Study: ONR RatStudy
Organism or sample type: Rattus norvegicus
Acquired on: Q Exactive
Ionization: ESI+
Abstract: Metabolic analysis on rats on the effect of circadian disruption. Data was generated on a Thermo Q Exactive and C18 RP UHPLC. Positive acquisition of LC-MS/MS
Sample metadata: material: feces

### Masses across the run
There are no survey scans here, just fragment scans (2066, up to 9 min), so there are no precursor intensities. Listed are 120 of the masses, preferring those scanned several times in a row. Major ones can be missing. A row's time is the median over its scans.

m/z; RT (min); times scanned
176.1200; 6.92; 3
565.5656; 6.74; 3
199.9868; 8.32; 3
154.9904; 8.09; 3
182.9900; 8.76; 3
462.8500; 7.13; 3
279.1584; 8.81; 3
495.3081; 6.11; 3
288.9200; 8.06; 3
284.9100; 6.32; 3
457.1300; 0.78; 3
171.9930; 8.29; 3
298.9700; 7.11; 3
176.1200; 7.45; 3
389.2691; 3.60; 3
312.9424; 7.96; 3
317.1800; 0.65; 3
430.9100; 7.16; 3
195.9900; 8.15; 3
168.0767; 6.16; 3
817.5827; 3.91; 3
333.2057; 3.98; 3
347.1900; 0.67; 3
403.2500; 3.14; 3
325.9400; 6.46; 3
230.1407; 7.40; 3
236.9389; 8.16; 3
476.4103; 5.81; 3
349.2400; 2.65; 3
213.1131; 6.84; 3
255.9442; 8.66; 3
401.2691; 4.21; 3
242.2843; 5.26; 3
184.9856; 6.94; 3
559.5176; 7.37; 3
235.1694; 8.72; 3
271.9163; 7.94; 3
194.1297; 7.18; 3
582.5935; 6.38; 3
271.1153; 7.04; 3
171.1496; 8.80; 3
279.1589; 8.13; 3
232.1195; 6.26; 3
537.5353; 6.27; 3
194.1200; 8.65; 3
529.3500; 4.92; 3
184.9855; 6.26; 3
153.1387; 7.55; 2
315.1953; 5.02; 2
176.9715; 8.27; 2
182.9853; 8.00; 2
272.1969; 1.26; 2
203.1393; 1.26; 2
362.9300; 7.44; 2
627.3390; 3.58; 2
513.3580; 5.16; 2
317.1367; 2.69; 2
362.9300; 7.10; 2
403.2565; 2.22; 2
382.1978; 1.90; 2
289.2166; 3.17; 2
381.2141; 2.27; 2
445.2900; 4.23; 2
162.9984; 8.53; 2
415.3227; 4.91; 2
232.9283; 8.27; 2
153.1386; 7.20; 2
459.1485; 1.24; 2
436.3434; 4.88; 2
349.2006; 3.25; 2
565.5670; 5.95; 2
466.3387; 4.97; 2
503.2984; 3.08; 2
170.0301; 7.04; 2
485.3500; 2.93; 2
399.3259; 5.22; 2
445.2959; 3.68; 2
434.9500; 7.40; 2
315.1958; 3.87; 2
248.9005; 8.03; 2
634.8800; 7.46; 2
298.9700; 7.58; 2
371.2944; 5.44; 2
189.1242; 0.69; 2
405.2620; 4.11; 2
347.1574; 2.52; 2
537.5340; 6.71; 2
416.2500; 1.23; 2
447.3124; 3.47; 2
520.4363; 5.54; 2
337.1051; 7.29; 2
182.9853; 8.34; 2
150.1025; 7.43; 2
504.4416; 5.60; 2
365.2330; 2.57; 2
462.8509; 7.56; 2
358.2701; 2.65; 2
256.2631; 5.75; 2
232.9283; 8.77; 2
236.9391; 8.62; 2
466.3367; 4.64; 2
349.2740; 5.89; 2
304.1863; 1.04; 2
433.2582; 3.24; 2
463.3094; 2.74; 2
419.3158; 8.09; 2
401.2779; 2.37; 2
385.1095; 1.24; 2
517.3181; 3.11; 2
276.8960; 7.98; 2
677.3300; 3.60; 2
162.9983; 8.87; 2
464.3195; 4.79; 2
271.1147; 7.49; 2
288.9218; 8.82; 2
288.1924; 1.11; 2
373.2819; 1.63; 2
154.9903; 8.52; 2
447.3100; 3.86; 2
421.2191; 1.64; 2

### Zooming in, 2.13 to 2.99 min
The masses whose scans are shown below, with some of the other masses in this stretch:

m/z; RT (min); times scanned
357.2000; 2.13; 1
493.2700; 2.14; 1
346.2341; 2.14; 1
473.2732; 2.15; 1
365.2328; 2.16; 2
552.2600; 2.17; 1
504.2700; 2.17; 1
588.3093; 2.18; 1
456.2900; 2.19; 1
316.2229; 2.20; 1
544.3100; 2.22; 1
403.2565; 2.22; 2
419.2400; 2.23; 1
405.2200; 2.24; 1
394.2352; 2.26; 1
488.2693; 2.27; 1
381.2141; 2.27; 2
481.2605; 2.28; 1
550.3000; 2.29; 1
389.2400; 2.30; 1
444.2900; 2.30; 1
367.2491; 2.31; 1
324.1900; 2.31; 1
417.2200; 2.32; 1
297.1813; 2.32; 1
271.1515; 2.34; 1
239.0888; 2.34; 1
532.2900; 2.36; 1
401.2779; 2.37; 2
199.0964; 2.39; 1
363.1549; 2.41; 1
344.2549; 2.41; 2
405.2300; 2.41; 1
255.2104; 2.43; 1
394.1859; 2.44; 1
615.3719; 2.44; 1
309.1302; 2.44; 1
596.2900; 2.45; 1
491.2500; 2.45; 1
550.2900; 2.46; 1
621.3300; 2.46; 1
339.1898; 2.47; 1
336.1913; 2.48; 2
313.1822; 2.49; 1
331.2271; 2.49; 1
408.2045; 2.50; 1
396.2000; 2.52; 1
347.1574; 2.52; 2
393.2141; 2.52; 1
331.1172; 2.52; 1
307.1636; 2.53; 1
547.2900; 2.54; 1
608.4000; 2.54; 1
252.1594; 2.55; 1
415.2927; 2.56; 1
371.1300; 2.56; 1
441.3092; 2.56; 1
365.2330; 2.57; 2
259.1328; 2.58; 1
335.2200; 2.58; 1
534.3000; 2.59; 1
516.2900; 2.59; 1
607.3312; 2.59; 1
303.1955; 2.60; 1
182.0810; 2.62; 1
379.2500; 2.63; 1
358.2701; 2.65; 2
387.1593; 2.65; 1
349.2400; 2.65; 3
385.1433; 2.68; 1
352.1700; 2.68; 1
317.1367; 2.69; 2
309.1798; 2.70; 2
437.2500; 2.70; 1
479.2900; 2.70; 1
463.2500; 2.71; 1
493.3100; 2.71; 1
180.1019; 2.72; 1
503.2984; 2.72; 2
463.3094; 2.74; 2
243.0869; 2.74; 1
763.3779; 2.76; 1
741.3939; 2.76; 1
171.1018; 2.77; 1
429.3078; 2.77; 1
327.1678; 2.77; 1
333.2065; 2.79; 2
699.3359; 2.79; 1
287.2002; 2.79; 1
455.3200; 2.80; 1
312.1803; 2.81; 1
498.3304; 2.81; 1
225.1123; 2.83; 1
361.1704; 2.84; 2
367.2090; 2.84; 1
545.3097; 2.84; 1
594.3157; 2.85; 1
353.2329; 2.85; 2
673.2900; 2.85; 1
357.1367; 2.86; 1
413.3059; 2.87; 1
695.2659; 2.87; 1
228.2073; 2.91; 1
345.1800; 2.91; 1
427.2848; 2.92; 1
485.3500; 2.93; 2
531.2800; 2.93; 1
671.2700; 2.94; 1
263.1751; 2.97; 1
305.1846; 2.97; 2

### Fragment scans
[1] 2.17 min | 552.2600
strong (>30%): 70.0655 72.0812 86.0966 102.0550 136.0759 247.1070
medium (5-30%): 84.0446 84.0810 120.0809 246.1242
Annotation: Fragments with one fitting formula: 120.0809 C8H10N+, 102.0550 C4H8NO2+, 86.0966 C5H12N+, 84.0810 C5H10N+, 84.0446 C4H6NO+, 72.0812 C4H10N+, 70.0655 C4H8N+. Often a marker: 120.0809 (phenylalanine immonium), 86.0966 (leucine or isoleucine immonium), 84.0810 (lysine or pipecolate immonium); isomers are possible.

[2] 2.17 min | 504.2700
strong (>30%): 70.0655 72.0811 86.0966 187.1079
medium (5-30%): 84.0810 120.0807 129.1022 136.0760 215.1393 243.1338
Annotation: Ranked ion formulas (unconfirmed): C26H38N3O7+ 0.10. Fragments with one fitting formula: 136.0760 C8H10NO+, 120.0807 C8H10N+, 86.0966 C5H12N+, 84.0810 C5H10N+, 72.0811 C4H10N+, 70.0655 C4H8N+. Often a marker: 120.0807 (phenylalanine immonium), 86.0966 (leucine or isoleucine immonium), 84.0810 (lysine or pipecolate immonium); isomers are possible.

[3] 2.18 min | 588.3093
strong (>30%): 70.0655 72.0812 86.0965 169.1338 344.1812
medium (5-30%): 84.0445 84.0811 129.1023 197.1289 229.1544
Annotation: Fragments with one fitting formula: 86.0965 C5H12N+, 84.0811 C5H10N+, 84.0445 C4H6NO+, 72.0812 C4H10N+, 70.0655 C4H8N+. Often a marker: 86.0965 (leucine or isoleucine immonium), 84.0811 (lysine or pipecolate immonium), 84.0445 (glutamate or glutamine fragment); isomers are possible.

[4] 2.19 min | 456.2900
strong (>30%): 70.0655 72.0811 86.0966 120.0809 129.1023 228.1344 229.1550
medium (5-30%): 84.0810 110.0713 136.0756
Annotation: Fragments with one fitting formula: 120.0809 C8H10N+, 86.0966 C5H12N+, 84.0810 C5H10N+, 72.0811 C4H10N+, 70.0655 C4H8N+. Often a marker: 120.0809 (phenylalanine immonium), 86.0966 (leucine or isoleucine immonium), 84.0810 (lysine or pipecolate immonium); isomers are possible.

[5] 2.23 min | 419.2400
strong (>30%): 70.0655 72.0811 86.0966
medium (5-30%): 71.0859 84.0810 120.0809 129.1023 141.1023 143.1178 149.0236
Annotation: Fragments with one fitting formula: 120.0809 C8H10N+, 86.0966 C5H12N+, 84.0810 C5H10N+, 72.0811 C4H10N+, 71.0859 C5H11+, 70.0655 C4H8N+. Often a marker: 86.0966 (leucine or isoleucine immonium), 84.0810 (lysine or pipecolate immonium), 70.0655 (proline immonium); isomers are possible.

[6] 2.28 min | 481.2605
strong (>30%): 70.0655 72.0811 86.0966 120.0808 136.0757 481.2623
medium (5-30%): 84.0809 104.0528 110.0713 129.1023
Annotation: Fragments with one fitting formula: 120.0808 C8H10N+, 86.0966 C5H12N+, 84.0809 C5H10N+, 72.0811 C4H10N+, 70.0655 C4H8N+. Often a marker: 120.0808 (phenylalanine immonium), 86.0966 (leucine or isoleucine immonium), 84.0809 (lysine or pipecolate immonium); isomers are possible.

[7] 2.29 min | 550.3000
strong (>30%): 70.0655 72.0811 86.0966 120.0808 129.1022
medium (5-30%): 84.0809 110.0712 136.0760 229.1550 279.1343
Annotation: Fragments with one fitting formula: 136.0760 C8H10NO+, 120.0808 C8H10N+, 110.0712 C5H8N3+, 86.0966 C5H12N+, 84.0809 C5H10N+, 72.0811 C4H10N+, 70.0655 C4H8N+. Often a marker: 136.0760 (tyrosine immonium), 120.0808 (phenylalanine immonium), 110.0712 (histidine immonium); isomers are possible.

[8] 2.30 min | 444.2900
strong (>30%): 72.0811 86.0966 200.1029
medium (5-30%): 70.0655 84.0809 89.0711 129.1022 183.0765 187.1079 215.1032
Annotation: Fragments with one fitting formula: 89.0711 C3H9N2O+, 86.0966 C5H12N+, 84.0809 C5H10N+, 72.0811 C4H10N+, 70.0655 C4H8N+. Often a marker: 86.0966 (leucine or isoleucine immonium), 70.0655 (proline immonium); isomers are possible.

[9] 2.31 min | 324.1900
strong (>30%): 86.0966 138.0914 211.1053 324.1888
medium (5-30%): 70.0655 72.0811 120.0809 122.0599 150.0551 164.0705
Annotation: Ion C14H27N3NaO4+, likely [M+Na]+ of C14H27N3O4; structure open.
Annotated peaks: 324.1888 C14H27N3NaO4+ (precursor) | 211.1053 C8H16N2NaO3+ | 164.0705 C9H10NO2+ | 150.0551 C8H8NO2+ | 138.0914 C8H12NO+ | 122.0599 C7H8NO+ | 120.0809 C8H10N+ | 86.0966 C5H12N+ | 72.0811 C4H10N+ | 70.0655 C4H8N+

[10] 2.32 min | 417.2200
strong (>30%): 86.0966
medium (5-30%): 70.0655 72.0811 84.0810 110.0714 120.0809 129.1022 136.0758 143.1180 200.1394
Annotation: Ranked ion formulas (unconfirmed): C23H33N2O3S+ 0.16. Fragments with one fitting formula: 120.0809 C8H10N+, 86.0966 C5H12N+, 84.0810 C5H10N+, 72.0811 C4H10N+, 70.0655 C4H8N+. Often a marker: 86.0966 (leucine or isoleucine immonium), 70.0655 (proline immonium); isomers are possible.

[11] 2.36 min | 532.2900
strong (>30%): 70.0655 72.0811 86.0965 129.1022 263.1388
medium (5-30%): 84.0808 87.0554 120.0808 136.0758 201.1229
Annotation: Fragments with one fitting formula: 120.0808 C8H10N+, 87.0554 C3H7N2O+, 86.0965 C5H12N+, 84.0808 C5H10N+, 72.0811 C4H10N+, 70.0655 C4H8N+. Often a marker: 120.0808 (phenylalanine immonium), 86.0965 (leucine or isoleucine immonium), 70.0655 (proline immonium); isomers are possible.

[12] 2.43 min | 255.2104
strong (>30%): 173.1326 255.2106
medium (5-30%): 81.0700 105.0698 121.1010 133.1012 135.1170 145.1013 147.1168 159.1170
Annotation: Fragments with one fitting formula: 173.1326 C13H17+, 159.1170 C12H15+, 147.1168 C11H15+, 145.1013 C11H13+, 135.1170 C10H15+, 133.1012 C10H13+, 121.1010 C9H13+, 105.0698 C8H9+, 81.0700 C6H9+.

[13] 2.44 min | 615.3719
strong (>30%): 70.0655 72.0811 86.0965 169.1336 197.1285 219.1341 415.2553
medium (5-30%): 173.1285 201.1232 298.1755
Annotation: Fragments with one fitting formula: 86.0965 C5H12N+, 72.0811 C4H10N+, 70.0655 C4H8N+. Often a marker: 86.0965 (leucine or isoleucine immonium), 70.0655 (proline immonium); isomers are possible.

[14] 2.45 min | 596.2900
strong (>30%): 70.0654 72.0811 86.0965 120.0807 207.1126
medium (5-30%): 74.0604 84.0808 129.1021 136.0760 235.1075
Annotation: Fragments with one fitting formula: 136.0760 C8H10NO+, 120.0807 C8H10N+, 86.0965 C5H12N+, 84.0808 C5H10N+, 74.0604 C3H8NO+, 72.0811 C4H10N+, 70.0654 C4H8N+. Often a marker: 136.0760 (tyrosine immonium), 120.0807 (phenylalanine immonium), 86.0965 (leucine or isoleucine immonium); isomers are possible.

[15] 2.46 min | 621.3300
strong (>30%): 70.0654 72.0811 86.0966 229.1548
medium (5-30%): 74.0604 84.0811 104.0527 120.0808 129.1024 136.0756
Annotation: Fragments with one fitting formula: 120.0808 C8H10N+, 86.0966 C5H12N+, 84.0811 C5H10N+, 74.0604 C3H8NO+, 72.0811 C4H10N+, 70.0654 C4H8N+. Often a marker: 86.0966 (leucine or isoleucine immonium), 84.0811 (lysine or pipecolate immonium), 70.0654 (proline immonium); isomers are possible.

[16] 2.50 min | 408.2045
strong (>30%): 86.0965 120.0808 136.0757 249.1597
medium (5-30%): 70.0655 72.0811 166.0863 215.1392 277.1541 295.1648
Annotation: Ranked ion formulas (unconfirmed): C20H31N3O4P+ 0.21. Fragments with one fitting formula: 120.0808 C8H10N+, 86.0965 C5H12N+, 72.0811 C4H10N+, 70.0655 C4H8N+. Often a marker: 120.0808 (phenylalanine immonium), 86.0965 (leucine or isoleucine immonium); isomers are possible.

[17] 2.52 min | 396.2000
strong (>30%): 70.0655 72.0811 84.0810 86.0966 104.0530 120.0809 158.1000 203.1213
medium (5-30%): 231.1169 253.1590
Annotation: Fragments with one fitting formula: 120.0809 C8H10N+, 86.0966 C5H12N+, 84.0810 C5H10N+, 72.0811 C4H10N+, 70.0655 C4H8N+. Often a marker: 120.0809 (phenylalanine immonium), 86.0966 (leucine or isoleucine immonium), 84.0810 (lysine or pipecolate immonium); isomers are possible.

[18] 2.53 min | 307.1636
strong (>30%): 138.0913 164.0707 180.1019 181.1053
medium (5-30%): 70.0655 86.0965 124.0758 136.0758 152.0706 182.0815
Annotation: Tentative composition C16H23N2O4+. This scan alone may not settle the call.
Annotated peaks: 182.0815 C9H12NO3+ | 180.1019 C10H14NO2+ | 164.0707 C9H10NO2+ | 152.0706 C8H10NO2+ | 138.0913 C8H12NO+ | 136.0758 C8H10NO+ | 124.0758 C7H10NO+ | 86.0965 C5H12N+ | 70.0655 C4H8N+

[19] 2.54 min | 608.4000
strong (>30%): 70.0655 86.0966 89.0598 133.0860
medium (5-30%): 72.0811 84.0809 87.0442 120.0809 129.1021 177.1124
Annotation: Fragments with one fitting formula: 120.0809 C8H10N+, 89.0598 C4H9O2+, 87.0442 C4H7O2+, 86.0966 C5H12N+, 84.0809 C5H10N+, 72.0811 C4H10N+, 70.0655 C4H8N+. Often a marker: 120.0809 (phenylalanine immonium), 89.0598 (polyethylene glycol unit), 86.0966 (leucine or isoleucine immonium); isomers are possible.

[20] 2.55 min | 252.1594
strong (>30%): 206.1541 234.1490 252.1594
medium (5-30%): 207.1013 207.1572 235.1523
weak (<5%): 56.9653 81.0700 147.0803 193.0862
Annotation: Ion C14H22NO3+, likely [M+H]+ of C14H21NO3; structure open.
Candidates for C14H21NO3 [M+H]+, with the chance of each: CC(C)CC(NCCc1ccc(O)cc1)C(=O)O 10% | 8-(5-hydroxy-6-methyl-2-pyridinyl)octanoic acid, Cc1nc(CCCCCCCC(=O)O)ccc1O 6% | 2-[(2-hydroxy-2-phenylethyl)amino]-4-methylpentanoic acid, CC(C)CC(NCC(O)c1ccccc1)C(=O)O 5% | none of these 79%
Annotated peaks: 252.1594 C14H22NO3+ (precursor) | 234.1490 C14H20NO2+ (H2O lost) | 207.1013 C12H15O3+ (C2H7N lost) | 206.1541 C13H20NO+ (CH2O2 lost) | 193.0862 C11H13O3+ (C3H9N lost) | 147.0803 C10H11O+ | 81.0700 C6H9+

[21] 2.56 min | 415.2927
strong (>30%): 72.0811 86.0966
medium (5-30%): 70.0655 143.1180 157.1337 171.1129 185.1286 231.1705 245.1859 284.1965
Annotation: Ion C20H39N4O5+, likely [M+H]+ of C20H38N4O5; structure open. Likely class: Polypeptides.
Annotated peaks: 284.1965 C14H26N3O3+ | 245.1859 C12H25N2O3+ | 231.1705 C11H23N2O3+ | 185.1286 C9H17N2O2+ | 171.1129 C8H15N2O2+ | 157.1337 C8H17N2O+ | 143.1180 C7H15N2O+ | 86.0966 C5H12N+ | 72.0811 C4H10N+ | 70.0655 C4H8N+

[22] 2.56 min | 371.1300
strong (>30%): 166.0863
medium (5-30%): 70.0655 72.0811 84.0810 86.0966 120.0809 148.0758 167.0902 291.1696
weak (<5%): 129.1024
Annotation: Fragments with one fitting formula: 120.0809 C8H10N+, 86.0966 C5H12N+, 84.0810 C5H10N+, 72.0811 C4H10N+, 70.0655 C4H8N+. Often a marker: 86.0966 (leucine or isoleucine immonium), 70.0655 (proline immonium); isomers are possible.

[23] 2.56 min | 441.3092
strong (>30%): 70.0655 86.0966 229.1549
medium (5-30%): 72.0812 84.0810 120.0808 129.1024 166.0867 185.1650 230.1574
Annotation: Ion C22H41N4O5+, likely [M+H]+ of C22H40N4O5; structure open.
Annotated peaks: 229.1549 C11H21N2O3+ | 185.1650 C10H21N2O+ | 166.0867 C9H12NO2+ | 129.1024 C6H13N2O+ | 120.0808 C8H10N+ | 86.0966 C5H12N+ | 84.0810 C5H10N+ | 72.0812 C4H10N+ | 70.0655 C4H8N+

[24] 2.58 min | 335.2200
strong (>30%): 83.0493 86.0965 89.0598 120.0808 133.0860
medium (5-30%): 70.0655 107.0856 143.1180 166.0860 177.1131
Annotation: Fragments with one fitting formula: 120.0808 C8H10N+, 107.0856 C8H11+, 89.0598 C4H9O2+, 86.0965 C5H12N+, 70.0655 C4H8N+. Often a marker: 120.0808 (phenylalanine immonium), 89.0598 (polyethylene glycol unit), 86.0965 (leucine or isoleucine immonium); isomers are possible.

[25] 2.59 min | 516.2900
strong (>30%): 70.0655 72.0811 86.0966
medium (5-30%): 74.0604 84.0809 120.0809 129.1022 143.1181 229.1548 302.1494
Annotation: Fragments with one fitting formula: 120.0809 C8H10N+, 86.0966 C5H12N+, 84.0809 C5H10N+, 74.0604 C3H8NO+, 72.0811 C4H10N+, 70.0655 C4H8N+. Often a marker: 120.0809 (phenylalanine immonium), 86.0966 (leucine or isoleucine immonium), 84.0809 (lysine or pipecolate immonium); isomers are possible.

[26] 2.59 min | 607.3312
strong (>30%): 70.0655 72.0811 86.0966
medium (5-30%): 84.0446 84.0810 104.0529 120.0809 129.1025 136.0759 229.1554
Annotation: Fragments with one fitting formula: 120.0809 C8H10N+, 86.0966 C5H12N+, 84.0810 C5H10N+, 84.0446 C4H6NO+, 72.0811 C4H10N+, 70.0655 C4H8N+. Often a marker: 120.0809 (phenylalanine immonium), 86.0966 (leucine or isoleucine immonium), 70.0655 (proline immonium); isomers are possible.

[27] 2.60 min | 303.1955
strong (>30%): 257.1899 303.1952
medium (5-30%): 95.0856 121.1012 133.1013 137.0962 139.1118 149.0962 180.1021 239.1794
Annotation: Formula only (level 4): ion C19H27O3+; adduct uncertain.
Annotated peaks: 303.1952 C19H27O3+ (precursor) | 257.1899 C18H25O+ (CH2O2 lost) | 239.1794 C18H23+ (CH2O2 + H2O lost) | 149.0962 C10H13O+ | 139.1118 C9H15O+ | 137.0962 C9H13O+ | 133.1013 C10H13+ | 121.1012 C9H13+ | 95.0856 C7H11+

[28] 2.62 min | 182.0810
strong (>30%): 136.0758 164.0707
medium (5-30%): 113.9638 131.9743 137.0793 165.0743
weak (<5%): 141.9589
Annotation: Ion C9H12NO3+, likely [M+H]+ of C9H11NO3; structure open.
Annotated peaks: 164.0707 C9H10NO2+ (H2O lost) | 136.0758 C8H10NO+ (CH2O2 lost)

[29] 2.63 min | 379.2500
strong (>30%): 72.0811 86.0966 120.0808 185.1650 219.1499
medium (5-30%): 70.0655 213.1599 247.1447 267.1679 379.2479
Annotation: Fragments with one fitting formula: 120.0808 C8H10N+, 86.0966 C5H12N+, 72.0811 C4H10N+, 70.0655 C4H8N+. Often a marker: 120.0808 (phenylalanine immonium), 86.0966 (leucine or isoleucine immonium), 70.0655 (proline immonium); isomers are possible.

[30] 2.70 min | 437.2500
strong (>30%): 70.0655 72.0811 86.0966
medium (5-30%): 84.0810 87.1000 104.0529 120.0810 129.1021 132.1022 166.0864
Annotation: Fragments with one fitting formula: 132.1022 C6H14NO2+, 120.0810 C8H10N+, 86.0966 C5H12N+, 84.0810 C5H10N+, 72.0811 C4H10N+, 70.0655 C4H8N+. Often a marker: 120.0810 (phenylalanine immonium), 86.0966 (leucine or isoleucine immonium), 84.0810 (lysine or pipecolate immonium); isomers are possible.

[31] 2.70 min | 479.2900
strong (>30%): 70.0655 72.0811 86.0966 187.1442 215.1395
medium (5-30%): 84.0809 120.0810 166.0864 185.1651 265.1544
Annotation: Ion C24H39N4O6+, likely [M+H]+ of C24H38N4O6; structure open.
Annotated peaks: 265.1544 C14H21N2O3+ | 215.1395 C10H19N2O3+ | 187.1442 C9H19N2O2+ | 185.1651 C10H21N2O+ | 166.0864 C9H12NO2+ | 120.0810 C8H10N+ | 86.0966 C5H12N+ | 84.0809 C5H10N+ | 72.0811 C4H10N+ | 70.0655 C4H8N+

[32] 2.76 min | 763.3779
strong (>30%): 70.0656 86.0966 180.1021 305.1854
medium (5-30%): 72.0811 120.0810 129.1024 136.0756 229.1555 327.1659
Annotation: Ion C36H52N8NaO9+, likely [M+Na]+ of C36H52N8O9; structure open. Likely class: Polypeptides. Another ion of the same compound would help confirm this.
Annotated peaks: 180.1021 C10H14NO2+ | 136.0756 C8H10NO+ | 129.1024 C6H13N2O+ | 120.0810 C8H10N+ | 86.0966 C5H12N+ | 72.0811 C4H10N+ | 70.0656 C4H8N+

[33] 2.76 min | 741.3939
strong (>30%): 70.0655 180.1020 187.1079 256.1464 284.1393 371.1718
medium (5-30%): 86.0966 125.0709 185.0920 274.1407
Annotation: Appears at about the same time as scan 32, and together they fit one molecule, C36H52N8O9, as [M+Na]+ there and [M+H]+ here. That would make the ion C36H53N8O9+.
Annotated peaks: 284.1393 C16H18N3O2+ | 256.1464 C17H20O2+• | 187.1079 C8H15N2O3+ | 185.0920 C8H13N2O3+ | 180.1020 C10H14NO2+ | 125.0709 C6H9N2O+ | 86.0966 C5H12N+ | 70.0655 C4H8N+

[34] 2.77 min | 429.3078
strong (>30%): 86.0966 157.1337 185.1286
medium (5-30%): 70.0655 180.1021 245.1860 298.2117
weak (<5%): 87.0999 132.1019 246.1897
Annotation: Ion C21H41N4O5+, likely [M+H]+ of C21H40N4O5; structure open. Likely class: Polypeptides.
Annotated peaks: 298.2117 C15H28N3O3+ | 245.1860 C12H25N2O3+ | 185.1286 C9H17N2O2+ | 180.1021 C10H14NO2+ | 157.1337 C8H17N2O+ | 132.1019 C6H14NO2+ | 86.0966 C5H12N+ | 70.0655 C4H8N+

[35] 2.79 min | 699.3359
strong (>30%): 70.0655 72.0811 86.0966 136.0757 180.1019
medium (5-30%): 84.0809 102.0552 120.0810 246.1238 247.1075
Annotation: Fragments with one fitting formula: 120.0810 C8H10N+, 102.0552 C4H8NO2+, 86.0966 C5H12N+, 84.0809 C5H10N+, 72.0811 C4H10N+, 70.0655 C4H8N+. Often a marker: 120.0810 (phenylalanine immonium), 86.0966 (leucine or isoleucine immonium), 70.0655 (proline immonium); isomers are possible.

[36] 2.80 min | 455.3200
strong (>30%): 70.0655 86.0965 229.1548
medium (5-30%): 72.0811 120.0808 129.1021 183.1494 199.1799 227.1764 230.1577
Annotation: The ion is C23H43N4O5+. Likely class: Polypeptides.
Annotated peaks: 229.1548 C11H21N2O3+ | 227.1764 C12H23N2O2+ | 199.1799 C11H23N2O+ | 183.1494 C10H19N2O+ | 129.1021 C6H13N2O+ | 120.0808 C8H10N+ | 86.0965 C5H12N+ | 72.0811 C4H10N+ | 70.0655 C4H8N+

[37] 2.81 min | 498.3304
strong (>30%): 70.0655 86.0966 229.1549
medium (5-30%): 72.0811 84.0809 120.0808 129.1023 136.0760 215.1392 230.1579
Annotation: Tentative composition C24H44N5O6+.
Annotated peaks: 229.1549 C11H21N2O3+ | 215.1392 C10H19N2O3+ | 136.0760 C8H10NO+ | 129.1023 C6H13N2O+ | 120.0808 C8H10N+ | 86.0966 C5H12N+ | 84.0809 C5H10N+ | 72.0811 C4H10N+ | 70.0655 C4H8N+

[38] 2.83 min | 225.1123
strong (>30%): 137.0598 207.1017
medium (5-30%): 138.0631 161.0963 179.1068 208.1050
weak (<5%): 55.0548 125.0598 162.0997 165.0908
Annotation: Ion C12H17O4+, likely [M+H]+ of C12H16O4; structure open.
Annotated peaks: 207.1017 C12H15O3+ (H2O lost) | 179.1068 C11H15O2+ (CH2O2 lost) | 161.0963 C11H13O+ (CH2O2 + H2O lost) | 137.0598 C8H9O2+ (C4H8O2 lost)

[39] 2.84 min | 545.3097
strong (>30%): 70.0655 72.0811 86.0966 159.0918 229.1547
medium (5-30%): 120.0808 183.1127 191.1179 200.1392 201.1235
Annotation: Ion C27H41N6O6+, likely [M+H]+ of C27H40N6O6; structure open.
Candidates for C27H40N6O6 [M+H]+, with the chance of each: CC(C)CC(NC(=O)C(Cc1c[nH]c2ccccc12)NC(=O)C(NC(=O)C(N)CCC(N)=O)C(C)C)C(=O)O (in silico) 11% | CCC(C)C(NC(=O)C(Cc1c[nH]c2ccccc12)NC(=O)C(NC(=O)C(N)CCC(N)=O)C(C)C)C(=O)O (in silico) 4% | none of these 85%
Annotated peaks: 229.1547 C11H21N2O3+ | 201.1235 C9H17N2O3+ | 200.1392 C9H18N3O2+ | 191.1179 C11H15N2O+ | 183.1127 C9H15N2O2+ | 159.0918 C10H11N2+ | 120.0808 C8H10N+ | 86.0966 C5H12N+ | 72.0811 C4H10N+ | 70.0655 C4H8N+

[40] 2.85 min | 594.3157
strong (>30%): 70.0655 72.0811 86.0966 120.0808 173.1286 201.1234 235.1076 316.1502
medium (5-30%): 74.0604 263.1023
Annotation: Ion C28H44N5O9+, likely [M+H]+ of C28H43N5O9; structure open.
Annotated peaks: 316.1502 C13H22N3O6+ | 263.1023 C13H15N2O4+ | 235.1076 C12H15N2O3+ | 201.1234 C9H17N2O3+ | 173.1286 C8H17N2O2+ | 120.0808 C8H10N+ | 86.0966 C5H12N+ | 74.0604 C3H8NO+ | 72.0811 C4H10N+ | 70.0655 C4H8N+

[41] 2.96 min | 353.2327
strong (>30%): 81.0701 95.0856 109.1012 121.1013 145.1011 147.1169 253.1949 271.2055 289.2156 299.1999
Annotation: The ion is C20H33O5+.
Annotated peaks: 299.1999 C20H27O2+ (3 H2O lost) | 289.2156 C19H29O2+ (CH2O2 + H2O lost) | 271.2055 C19H27O+ | 253.1949 C19H25+ | 147.1169 C11H15+ | 145.1011 C11H13+ | 121.1013 C9H13+ | 109.1012 C8H13+ | 95.0856 C7H11+ | 81.0701 C6H9+

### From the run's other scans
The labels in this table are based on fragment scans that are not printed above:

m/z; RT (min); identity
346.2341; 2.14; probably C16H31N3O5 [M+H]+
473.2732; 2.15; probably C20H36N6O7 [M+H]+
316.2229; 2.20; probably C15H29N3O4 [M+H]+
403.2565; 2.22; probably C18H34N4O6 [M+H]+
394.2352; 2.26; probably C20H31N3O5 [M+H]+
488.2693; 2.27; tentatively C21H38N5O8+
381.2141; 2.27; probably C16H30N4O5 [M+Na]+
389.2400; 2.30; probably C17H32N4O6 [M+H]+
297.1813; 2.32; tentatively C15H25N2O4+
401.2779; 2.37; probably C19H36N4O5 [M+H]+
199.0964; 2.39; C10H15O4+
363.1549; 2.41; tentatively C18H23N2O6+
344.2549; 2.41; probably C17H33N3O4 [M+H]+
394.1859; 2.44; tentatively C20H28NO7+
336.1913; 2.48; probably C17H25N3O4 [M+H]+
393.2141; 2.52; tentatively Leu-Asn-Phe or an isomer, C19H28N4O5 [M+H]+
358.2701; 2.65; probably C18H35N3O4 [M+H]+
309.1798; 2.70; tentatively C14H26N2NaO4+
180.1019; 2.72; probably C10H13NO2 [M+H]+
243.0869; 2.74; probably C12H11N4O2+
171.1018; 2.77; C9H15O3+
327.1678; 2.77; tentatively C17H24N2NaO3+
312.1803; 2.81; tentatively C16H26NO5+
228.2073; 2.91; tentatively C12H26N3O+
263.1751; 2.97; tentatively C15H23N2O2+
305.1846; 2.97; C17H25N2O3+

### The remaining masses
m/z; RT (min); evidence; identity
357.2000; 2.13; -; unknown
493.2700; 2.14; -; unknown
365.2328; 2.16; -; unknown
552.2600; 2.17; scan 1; unknown
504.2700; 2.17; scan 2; unknown
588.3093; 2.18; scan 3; unknown
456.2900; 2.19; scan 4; unknown
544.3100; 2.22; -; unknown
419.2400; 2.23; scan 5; unknown
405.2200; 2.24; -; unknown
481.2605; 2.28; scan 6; unknown
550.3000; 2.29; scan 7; unknown
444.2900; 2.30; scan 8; unknown
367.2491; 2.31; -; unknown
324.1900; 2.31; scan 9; probably C14H27N3O4 [M+Na]+
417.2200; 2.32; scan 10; unknown
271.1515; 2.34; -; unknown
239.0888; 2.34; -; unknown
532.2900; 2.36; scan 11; unknown
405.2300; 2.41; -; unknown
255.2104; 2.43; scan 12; unknown
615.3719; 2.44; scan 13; unknown
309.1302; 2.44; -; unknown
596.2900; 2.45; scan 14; unknown
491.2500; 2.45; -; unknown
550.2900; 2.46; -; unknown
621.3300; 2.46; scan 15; unknown
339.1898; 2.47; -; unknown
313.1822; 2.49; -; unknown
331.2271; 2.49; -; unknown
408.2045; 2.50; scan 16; unknown
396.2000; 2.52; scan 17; unknown
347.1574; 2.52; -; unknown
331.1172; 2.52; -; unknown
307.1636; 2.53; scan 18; tentatively C16H23N2O4+
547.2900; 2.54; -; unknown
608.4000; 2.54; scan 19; unknown
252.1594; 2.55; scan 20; probably C14H21NO3 [M+H]+
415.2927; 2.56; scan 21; probably C20H38N4O5 [M+H]+
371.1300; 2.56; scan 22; unknown
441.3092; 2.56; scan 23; probably C22H40N4O5 [M+H]+
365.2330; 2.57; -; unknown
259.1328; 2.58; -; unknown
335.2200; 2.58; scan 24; unknown
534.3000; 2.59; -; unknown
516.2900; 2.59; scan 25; unknown
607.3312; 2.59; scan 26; unknown
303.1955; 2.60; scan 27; C19H27O3+
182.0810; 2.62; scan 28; probably C9H11NO3 [M+H]+
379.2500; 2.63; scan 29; unknown
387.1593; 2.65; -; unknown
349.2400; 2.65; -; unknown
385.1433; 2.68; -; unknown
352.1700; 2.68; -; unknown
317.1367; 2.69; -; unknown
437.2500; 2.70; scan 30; unknown
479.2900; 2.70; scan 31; probably C24H38N4O6 [M+H]+
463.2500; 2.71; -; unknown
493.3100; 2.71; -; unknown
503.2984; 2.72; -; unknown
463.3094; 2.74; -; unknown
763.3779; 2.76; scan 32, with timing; probably [M+Na]+ of the molecule that gives 741.3939 (C36H52N8O9)
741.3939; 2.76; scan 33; probably C36H52N8O9 [M+H]+
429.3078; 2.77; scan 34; probably C21H40N4O5 [M+H]+
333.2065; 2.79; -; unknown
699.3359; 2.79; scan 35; unknown
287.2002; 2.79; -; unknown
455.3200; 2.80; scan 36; C23H43N4O5+
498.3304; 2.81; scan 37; tentatively C24H44N5O6+
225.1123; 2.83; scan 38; probably C12H16O4 [M+H]+
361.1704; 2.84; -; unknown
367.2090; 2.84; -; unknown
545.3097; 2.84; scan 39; probably C27H40N6O6 [M+H]+
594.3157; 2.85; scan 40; probably C28H43N5O9 [M+H]+
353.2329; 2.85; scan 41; C20H33O5+
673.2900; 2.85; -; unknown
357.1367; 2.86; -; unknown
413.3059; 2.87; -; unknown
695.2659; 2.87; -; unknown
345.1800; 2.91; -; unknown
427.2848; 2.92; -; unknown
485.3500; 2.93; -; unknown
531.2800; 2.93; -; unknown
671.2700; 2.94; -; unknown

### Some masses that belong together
- At 2.76 min, 2 masses probably come from one molecule, C36H52N8O9: 741.3939 [M+H]+ and 763.3779 [M+Na]+.